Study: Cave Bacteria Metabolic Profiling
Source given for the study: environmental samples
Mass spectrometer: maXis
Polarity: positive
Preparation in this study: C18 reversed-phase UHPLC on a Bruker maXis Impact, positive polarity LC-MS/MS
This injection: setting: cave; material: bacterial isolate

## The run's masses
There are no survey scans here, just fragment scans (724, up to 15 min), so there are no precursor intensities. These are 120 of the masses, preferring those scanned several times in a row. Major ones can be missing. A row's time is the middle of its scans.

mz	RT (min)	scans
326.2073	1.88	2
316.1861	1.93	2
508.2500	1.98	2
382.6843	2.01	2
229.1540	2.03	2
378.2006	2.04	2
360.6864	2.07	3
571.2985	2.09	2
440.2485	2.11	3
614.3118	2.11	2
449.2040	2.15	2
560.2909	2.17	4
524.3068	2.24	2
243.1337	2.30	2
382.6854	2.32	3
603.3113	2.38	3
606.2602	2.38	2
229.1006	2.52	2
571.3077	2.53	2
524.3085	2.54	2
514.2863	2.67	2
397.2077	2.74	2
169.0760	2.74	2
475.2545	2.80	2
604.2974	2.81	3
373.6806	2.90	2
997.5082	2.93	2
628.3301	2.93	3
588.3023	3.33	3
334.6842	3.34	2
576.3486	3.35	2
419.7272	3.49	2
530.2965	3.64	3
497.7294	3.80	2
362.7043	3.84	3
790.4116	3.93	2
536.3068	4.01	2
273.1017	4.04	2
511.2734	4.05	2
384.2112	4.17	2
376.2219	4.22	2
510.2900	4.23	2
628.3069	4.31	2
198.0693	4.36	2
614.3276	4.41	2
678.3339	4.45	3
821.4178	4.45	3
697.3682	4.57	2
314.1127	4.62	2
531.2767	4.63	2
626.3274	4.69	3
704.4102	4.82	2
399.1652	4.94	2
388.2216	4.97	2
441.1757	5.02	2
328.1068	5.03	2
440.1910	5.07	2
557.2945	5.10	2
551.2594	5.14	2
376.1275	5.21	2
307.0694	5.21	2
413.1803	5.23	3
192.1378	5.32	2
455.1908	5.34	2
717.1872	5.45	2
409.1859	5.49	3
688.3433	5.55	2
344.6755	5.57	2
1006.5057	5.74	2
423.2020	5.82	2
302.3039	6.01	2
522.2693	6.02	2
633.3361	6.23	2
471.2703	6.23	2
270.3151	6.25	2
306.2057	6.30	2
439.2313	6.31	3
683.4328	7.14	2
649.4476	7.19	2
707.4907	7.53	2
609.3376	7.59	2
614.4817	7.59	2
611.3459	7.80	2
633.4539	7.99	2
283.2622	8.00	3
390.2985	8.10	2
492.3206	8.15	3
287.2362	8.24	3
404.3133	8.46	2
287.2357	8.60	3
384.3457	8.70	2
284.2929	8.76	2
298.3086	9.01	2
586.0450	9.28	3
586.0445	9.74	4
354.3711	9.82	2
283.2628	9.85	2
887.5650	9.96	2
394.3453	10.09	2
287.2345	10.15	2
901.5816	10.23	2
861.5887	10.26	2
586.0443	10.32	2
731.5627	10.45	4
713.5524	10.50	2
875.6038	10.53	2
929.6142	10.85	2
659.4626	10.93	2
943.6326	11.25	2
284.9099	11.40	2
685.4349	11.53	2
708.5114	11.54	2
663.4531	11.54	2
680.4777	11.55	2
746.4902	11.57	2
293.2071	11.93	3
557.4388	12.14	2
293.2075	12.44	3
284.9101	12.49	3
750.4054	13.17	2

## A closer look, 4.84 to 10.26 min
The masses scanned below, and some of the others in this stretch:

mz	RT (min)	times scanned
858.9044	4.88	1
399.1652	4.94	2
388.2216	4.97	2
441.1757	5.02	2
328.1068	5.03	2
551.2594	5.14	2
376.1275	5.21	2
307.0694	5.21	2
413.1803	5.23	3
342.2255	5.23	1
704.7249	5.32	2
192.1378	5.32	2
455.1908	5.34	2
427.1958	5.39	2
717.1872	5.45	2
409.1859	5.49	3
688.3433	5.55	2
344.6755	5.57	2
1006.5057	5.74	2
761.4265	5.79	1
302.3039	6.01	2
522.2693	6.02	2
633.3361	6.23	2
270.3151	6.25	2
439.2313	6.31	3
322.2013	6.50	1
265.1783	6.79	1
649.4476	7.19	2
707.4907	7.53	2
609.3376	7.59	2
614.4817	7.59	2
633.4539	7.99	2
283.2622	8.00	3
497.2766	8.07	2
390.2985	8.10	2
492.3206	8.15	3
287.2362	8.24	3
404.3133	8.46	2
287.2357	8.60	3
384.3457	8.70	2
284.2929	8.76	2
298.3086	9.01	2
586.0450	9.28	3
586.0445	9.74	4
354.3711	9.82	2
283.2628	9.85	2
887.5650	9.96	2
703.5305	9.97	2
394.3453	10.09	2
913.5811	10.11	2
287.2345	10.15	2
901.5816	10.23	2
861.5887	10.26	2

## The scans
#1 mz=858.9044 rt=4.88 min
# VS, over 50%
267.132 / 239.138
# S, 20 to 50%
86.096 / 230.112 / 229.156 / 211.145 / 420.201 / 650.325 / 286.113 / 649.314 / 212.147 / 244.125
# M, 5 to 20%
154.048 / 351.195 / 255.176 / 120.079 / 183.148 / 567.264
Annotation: By mass alone: 86.096 C5H12N+. Often a marker: 86.096 (leucine or isoleucine immonium); isomers are possible.

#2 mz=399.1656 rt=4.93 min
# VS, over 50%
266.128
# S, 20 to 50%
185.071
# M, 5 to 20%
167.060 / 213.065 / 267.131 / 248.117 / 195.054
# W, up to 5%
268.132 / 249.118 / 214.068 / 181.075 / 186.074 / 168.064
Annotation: C20H23N4O5+; most likely C20H22N4O5 as [M+H]+. No structure assigned. Estimated probability 0.99.
Candidates for C20H22N4O5 [M+H]+, with the chance of each:
- CC(C)C(NC(=O)c1cc2c(cn1)[nH]c1ccccc12)C(=O)NC(CO)C(=O)O (in silico) (20%)
- other (80%)
Assigned peaks:
- m/z 167.060 C11H7N2+
- m/z 185.071 C11H9N2O+
- m/z 195.054 C12H7N2O+
- m/z 213.065 C12H9N2O2+
- m/z 248.117 C16H14N3+
- m/z 266.128 C16H16N3O+

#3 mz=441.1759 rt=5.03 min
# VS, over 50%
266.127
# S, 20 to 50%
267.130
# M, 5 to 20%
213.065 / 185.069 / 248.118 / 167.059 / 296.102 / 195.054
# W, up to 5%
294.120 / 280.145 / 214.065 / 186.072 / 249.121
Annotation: C22H25N4O6+; most likely C22H24N4O6 as [M+H]+. No structure assigned. Estimated probability 0.98. Likely class: Carboxylic acids and derivatives.
Candidates for C22H24N4O6 [M+H]+, with the chance of each:
- CC(C)C(NC(=O)c1cc2c(cn1)[nH]c1ccccc12)C(=O)NC(CCC(=O)O)C(=O)O (in silico) (22%)
- other (78%)
Assigned peaks:
- m/z 167.059 C11H7N2+
- m/z 185.069 C11H9N2O+
- m/z 195.054 C12H7N2O+
- m/z 213.065 C12H9N2O2+
- m/z 248.118 C16H14N3+
- m/z 266.127 C16H16N3O+
- m/z 280.145 C17H18N3O+
- m/z 296.102 C16H14N3O3+

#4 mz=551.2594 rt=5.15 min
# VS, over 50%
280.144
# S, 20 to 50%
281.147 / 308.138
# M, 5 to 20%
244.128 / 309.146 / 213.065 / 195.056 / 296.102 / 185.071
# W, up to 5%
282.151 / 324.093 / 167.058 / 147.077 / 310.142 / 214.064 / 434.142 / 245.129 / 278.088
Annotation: C28H35N6O6+; most likely C28H34N6O6 as [M+H]+. No structure assigned. Estimated probability 0.92. Likely class: Carboxylic acids and derivatives.
Assigned peaks:
- m/z 185.071 C11H9N2O+
- m/z 195.056 C12H7N2O+
- m/z 324.093 C12H14N5O6+

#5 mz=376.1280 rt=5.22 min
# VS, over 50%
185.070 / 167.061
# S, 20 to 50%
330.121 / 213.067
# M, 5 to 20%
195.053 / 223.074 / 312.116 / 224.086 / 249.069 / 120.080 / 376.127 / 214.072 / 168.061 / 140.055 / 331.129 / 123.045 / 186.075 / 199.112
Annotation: C21H18N3O4+; most likely C21H17N3O4 as [M+H]+. No structure assigned. Estimated probability 0.94.
Candidates for C21H17N3O4 [M+H]+, with the chance of each:
- O=C(NC(Cc1ccc(O)cc1)C(=O)O)c1cc2c(cn1)[nH]c1ccccc12 (17%)
- O=C(NC(Cc1ccc(O)cc1)C(=O)O)c1nccc2c1[nH]c1ccccc12 (in silico) (16%)
- other (67%)
Assigned peaks:
- m/z 120.080 C8H10N+
- m/z 123.045 C7H7O2+
- m/z 167.061 C11H7N2+
- m/z 185.070 C11H9N2O+
- m/z 213.067 C12H9N2O2+
- m/z 312.116 C20H14N3O+ (loss of CH2O2 + H2O)
- m/z 330.121 C20H16N3O2+ (loss of CH2O2)
- m/z 376.127 C21H18N3O4+ (precursor)

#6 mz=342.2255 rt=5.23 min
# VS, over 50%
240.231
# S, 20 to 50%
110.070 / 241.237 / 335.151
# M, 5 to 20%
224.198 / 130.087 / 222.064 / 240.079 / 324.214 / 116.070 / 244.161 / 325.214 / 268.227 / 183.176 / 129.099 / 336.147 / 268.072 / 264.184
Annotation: Precursor loses H2O to 324.214. By mass alone: 116.070 C5H10NO2+.

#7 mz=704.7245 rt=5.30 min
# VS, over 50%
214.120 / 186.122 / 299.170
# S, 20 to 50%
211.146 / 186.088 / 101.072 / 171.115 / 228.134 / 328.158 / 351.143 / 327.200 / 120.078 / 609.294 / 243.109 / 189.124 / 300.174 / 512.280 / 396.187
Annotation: By mass alone: 101.072 C4H9N2O+.

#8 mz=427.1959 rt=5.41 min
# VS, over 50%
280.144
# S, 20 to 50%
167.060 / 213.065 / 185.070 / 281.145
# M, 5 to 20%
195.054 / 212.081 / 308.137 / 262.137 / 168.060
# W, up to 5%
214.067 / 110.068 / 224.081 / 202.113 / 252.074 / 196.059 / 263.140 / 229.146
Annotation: C22H27N4O5+; most likely C22H26N4O5 as [M+H]+. No structure assigned. Estimated probability 0.93. Likely class: Carboxylic acids and derivatives.
Assigned peaks:
- m/z 167.060 C11H7N2+
- m/z 185.070 C11H9N2O+
- m/z 212.081 C12H10N3O+
- m/z 213.065 C12H9N2O2+
- m/z 280.144 C17H18N3O+

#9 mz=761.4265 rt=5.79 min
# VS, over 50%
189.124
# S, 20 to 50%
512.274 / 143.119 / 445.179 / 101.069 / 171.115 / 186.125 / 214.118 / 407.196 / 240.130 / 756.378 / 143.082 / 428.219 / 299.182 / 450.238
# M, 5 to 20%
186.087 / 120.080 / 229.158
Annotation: By mass alone: 101.069 C4H9N2O+.

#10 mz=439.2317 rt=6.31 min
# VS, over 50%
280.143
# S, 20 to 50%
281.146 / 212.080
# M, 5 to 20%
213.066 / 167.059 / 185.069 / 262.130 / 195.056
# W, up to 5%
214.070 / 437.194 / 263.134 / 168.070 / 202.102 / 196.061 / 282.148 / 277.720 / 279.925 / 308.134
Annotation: C24H31N4O4+; most likely C24H30N4O4 as [M+H]+. No structure assigned. Estimated probability 0.97. Likely class: Carboxylic acids and derivatives.
Assigned peaks:
- m/z 195.056 C12H7N2O+
- m/z 212.080 C12H10N3O+
- m/z 213.066 C12H9N2O2+
- m/z 280.143 C17H18N3O+

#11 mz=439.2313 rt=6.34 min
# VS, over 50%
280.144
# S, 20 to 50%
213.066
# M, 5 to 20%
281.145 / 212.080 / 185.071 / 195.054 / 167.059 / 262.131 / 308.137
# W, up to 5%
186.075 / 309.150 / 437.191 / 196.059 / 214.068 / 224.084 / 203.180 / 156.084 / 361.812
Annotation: C24H31N4O4+; most likely C24H30N4O4 as [M+H]+. No structure assigned. Estimated probability 0.97. Likely class: Carboxylic acids and derivatives.
Assigned peaks:
- m/z 167.059 C11H7N2+
- m/z 185.071 C11H9N2O+
- m/z 195.054 C12H7N2O+
- m/z 212.080 C12H10N3O+
- m/z 213.066 C12H9N2O2+
- m/z 280.144 C17H18N3O+
- m/z 308.137 C18H18N3O2+

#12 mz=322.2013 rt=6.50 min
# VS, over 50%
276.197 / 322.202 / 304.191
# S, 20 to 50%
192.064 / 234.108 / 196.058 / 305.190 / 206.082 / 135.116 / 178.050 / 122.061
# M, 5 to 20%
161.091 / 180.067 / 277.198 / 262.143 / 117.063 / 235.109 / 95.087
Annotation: Ion formula C18H28NO4+; adduct and structure open. Estimated probability 0.97.
Assigned peaks:
- m/z 95.087 C7H11+
- m/z 122.061 C7H8NO+
- m/z 135.116 C10H15+
- m/z 178.050 C9H8NO3+
- m/z 180.067 C9H10NO3+
- m/z 192.064 C10H10NO3+
- m/z 206.082 C11H12NO3+
- m/z 262.143 C15H20NO3+ (loss of C3H8O)
- m/z 276.197 C17H26NO2+ (loss of CH2O2)
- m/z 304.191 C18H26NO3+ (loss of H2O)
- m/z 322.202 C18H28NO4+ (precursor)

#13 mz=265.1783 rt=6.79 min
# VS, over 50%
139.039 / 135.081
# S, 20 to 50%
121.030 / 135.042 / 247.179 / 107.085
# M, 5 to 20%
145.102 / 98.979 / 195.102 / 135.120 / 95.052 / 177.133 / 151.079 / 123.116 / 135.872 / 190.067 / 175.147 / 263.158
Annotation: Tentative composition C16H25O3+. Estimated probability 0.62.
Candidates for C16H24O3 [M+H]+, with the chance of each:
- Nonyl 4-hydroxybenzoate, CCCCCCCCCOC(=O)c1ccc(O)cc1 (7%)
- 6-methyloctyl 4-hydroxybenzoate, CCC(C)CCCCCOC(=O)c1ccc(O)cc1 (6%)
- other (87%)
Assigned peaks:
- m/z 107.085 C8H11+
- m/z 121.030 C7H5O2+
- m/z 123.116 C9H15+
- m/z 135.042 C8H7O2+
- m/z 135.081 C9H11O+
- m/z 139.039 C7H7O3+
- m/z 145.102 C11H13+
- m/z 175.147 C13H19+ (loss of C3H6O3)
- m/z 195.102 C11H15O3+ (loss of C5H10)

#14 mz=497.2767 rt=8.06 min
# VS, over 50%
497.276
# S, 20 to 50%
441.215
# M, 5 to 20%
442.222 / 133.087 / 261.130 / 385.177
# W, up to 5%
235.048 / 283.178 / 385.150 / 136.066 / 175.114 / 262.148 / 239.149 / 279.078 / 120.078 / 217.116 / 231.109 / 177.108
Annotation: Tentatively bis(2,4-ditert-butylphenyl) hydrogen phosphate, CC(C)(C)c1ccc(OP(=O)(O)Oc2ccc(C(C)(C)C)cc2C(C)(C)C)c(C(C)(C)C)c1 (C28H43O4P, [M+Na]+). Estimated probability 0.54. Likely class: Organic phosphoric acids and derivatives. Another ion of the same compound would help confirm this.
Assigned peaks:
- m/z 175.114 C12H15O+
- m/z 231.109 C9H21NaO3P+
- m/z 235.048 C10H13NaO3P+
- m/z 261.130 C19H17O+
- m/z 385.150 C20H27NaO4P+
- m/z 441.215 C24H35NaO4P+ (loss of C4H8)
- m/z 497.276 C28H43NaO4P+ (precursor)

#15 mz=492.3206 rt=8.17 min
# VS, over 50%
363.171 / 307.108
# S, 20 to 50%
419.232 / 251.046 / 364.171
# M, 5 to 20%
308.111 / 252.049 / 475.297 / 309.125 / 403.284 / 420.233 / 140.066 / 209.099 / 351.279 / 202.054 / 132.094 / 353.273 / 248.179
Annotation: Comes out with scan 14, and the two masses fit one molecule, C28H43O4P, as [M+Na]+ there and [M+NH4]+ here. So this ion is probably C28H47NO4P+.
Assigned peaks:
- m/z 251.046 C12H12O4P+
- m/z 307.108 C16H20O4P+
- m/z 309.125 C16H22O4P+
- m/z 363.171 C20H28O4P+
- m/z 364.171 C19H27NO4P+
- m/z 419.232 C24H36O4P+ (loss of C4H11N)
- m/z 475.297 C28H44O4P+ (loss of NH3)

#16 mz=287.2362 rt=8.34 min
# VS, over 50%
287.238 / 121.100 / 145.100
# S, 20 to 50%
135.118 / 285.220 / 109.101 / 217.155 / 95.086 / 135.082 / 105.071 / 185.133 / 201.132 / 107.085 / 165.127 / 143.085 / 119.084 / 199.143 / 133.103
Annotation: Ion formula C20H31O+; adduct and structure open. Estimated probability 1.00.
Assigned peaks:
- m/z 95.086 C7H11+
- m/z 105.071 C8H9+
- m/z 107.085 C8H11+
- m/z 109.101 C8H13+
- m/z 119.084 C9H11+
- m/z 121.100 C9H13+
- m/z 133.103 C10H13+
- m/z 135.082 C9H11O+
- m/z 135.118 C10H15+
- m/z 143.085 C11H11+
- m/z 145.100 C11H13+
- m/z 165.127 C11H17O+
- m/z 185.133 C14H17+
- m/z 287.238 C20H31O+ (precursor)

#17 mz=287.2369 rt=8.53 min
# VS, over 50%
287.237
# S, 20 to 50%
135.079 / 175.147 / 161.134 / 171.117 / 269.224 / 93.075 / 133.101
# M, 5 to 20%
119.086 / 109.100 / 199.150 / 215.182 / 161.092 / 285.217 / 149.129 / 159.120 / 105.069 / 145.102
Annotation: Ion formula C20H31O+; adduct and structure open. Estimated probability 1.00.
Assigned peaks:
- m/z 105.069 C8H9+
- m/z 109.100 C8H13+
- m/z 119.086 C9H11+
- m/z 133.101 C10H13+
- m/z 135.079 C9H11O+
- m/z 145.102 C11H13+
- m/z 161.134 C12H17+
- m/z 171.117 C13H15+
- m/z 175.147 C13H19+
- m/z 199.150 C15H19+ (loss of C5H12O)
- m/z 215.182 C16H23+ (loss of C4H8O)
- m/z 269.224 C20H29+ (loss of H2O)
- m/z 287.237 C20H31O+ (precursor)

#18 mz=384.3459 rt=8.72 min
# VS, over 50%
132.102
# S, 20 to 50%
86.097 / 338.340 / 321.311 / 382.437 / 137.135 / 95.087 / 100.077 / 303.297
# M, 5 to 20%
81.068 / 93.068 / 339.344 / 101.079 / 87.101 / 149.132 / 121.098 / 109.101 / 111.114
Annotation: Ion formula C23H46NO3+; adduct and structure open. Estimated probability 0.97.
Assigned peaks:
- m/z 81.068 C6H9+
- m/z 86.097 C5H12N+
- m/z 93.068 C7H9+
- m/z 95.087 C7H11+
- m/z 100.077 C5H10NO+
- m/z 109.101 C8H13+
- m/z 132.102 C6H14NO2+
- m/z 149.132 C11H17+
- m/z 338.340 C22H44NO+ (loss of CH2O2)

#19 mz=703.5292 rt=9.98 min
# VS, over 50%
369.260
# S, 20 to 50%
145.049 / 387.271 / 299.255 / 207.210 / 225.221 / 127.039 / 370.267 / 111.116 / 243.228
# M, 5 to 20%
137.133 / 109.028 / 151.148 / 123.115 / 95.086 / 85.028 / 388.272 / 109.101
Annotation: C39H75O10+; most likely C39H74O10 as [M+H]+. No structure assigned. Estimated probability 0.82.
Assigned peaks:
- m/z 85.028 C4H5O2+
- m/z 95.086 C7H11+
- m/z 109.028 C6H5O2+
- m/z 109.101 C8H13+
- m/z 111.116 C8H15+
- m/z 123.115 C9H15+
- m/z 127.039 C6H7O3+
- m/z 137.133 C10H17+
- m/z 145.049 C6H9O4+
- m/z 151.148 C11H19+
- m/z 207.210 C15H27+
- m/z 225.221 C15H29O+
- m/z 299.255 C18H35O3+
- m/z 387.271 C21H39O6+

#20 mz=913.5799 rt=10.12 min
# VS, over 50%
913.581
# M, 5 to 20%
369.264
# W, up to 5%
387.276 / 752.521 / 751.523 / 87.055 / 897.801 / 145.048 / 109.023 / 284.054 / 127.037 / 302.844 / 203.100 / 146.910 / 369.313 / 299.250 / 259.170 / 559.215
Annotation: Precursor loses C6H10O5 to 751.523. By mass alone: 87.055 C3H7N2O+.

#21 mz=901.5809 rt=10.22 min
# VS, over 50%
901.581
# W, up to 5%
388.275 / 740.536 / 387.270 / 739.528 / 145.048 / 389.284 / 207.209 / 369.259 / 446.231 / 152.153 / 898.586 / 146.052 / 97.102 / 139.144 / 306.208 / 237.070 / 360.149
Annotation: Precursor loses C6H10O5 to 739.528. By mass alone: 97.102 C7H13+.

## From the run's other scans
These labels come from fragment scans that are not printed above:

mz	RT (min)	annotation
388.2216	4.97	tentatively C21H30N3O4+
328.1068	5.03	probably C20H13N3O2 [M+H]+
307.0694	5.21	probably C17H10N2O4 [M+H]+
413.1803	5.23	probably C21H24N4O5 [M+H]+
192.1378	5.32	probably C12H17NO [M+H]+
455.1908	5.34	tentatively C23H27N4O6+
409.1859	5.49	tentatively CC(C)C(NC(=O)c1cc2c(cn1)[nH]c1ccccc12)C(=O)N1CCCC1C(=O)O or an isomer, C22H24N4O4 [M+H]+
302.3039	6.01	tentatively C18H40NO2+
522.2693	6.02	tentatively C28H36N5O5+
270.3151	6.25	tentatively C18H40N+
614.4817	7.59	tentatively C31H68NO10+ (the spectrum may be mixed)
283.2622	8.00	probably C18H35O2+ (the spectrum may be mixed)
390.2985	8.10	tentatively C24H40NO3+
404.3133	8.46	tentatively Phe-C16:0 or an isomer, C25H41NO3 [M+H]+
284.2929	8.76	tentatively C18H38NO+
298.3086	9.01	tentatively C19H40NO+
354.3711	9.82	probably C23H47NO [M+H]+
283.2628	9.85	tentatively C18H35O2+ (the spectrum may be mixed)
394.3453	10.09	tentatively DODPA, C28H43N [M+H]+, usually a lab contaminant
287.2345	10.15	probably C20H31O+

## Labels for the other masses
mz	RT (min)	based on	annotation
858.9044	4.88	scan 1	not assigned
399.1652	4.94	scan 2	probably C20H22N4O5 [M+H]+
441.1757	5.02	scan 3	probably C22H24N4O6 [M+H]+
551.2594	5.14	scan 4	probably C28H34N6O6 [M+H]+
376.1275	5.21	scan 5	probably C21H17N3O4 [M+H]+
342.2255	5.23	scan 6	not assigned
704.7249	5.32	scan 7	not assigned
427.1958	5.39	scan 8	probably C22H26N4O5 [M+H]+
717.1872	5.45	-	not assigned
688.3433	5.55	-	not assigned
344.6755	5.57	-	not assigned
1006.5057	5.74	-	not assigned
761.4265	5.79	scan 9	not assigned
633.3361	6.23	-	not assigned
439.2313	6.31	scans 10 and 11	probably C24H30N4O4 [M+H]+
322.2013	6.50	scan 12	C18H28NO4+
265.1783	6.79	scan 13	tentatively C16H25O3+
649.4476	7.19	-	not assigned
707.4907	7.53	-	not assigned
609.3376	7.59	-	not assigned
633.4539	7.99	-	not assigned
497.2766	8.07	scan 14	tentatively bis(2,4-ditert-butylphenyl) hydrogen phosphate, C28H43O4P [M+Na]+, usually a lab contaminant
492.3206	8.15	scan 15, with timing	probably [M+NH4]+ of the molecule that gives 497.2766 (C28H43O4P), usually a lab contaminant
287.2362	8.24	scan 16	C20H31O+
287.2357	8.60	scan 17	C20H31O+
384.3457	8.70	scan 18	C23H46NO3+
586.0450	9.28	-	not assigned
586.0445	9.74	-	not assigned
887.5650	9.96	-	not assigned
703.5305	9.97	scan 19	probably C39H74O10 [M+H]+
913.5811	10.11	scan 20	not assigned
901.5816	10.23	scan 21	not assigned
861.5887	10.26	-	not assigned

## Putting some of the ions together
- At 8.07 min, 2 masses probably come from one molecule, tentatively bis(2,4-ditert-butylphenyl) hydrogen phosphate (C28H43O4P), usually a lab contaminant: 497.2766 [M+Na]+ and 492.3206 [M+NH4]+.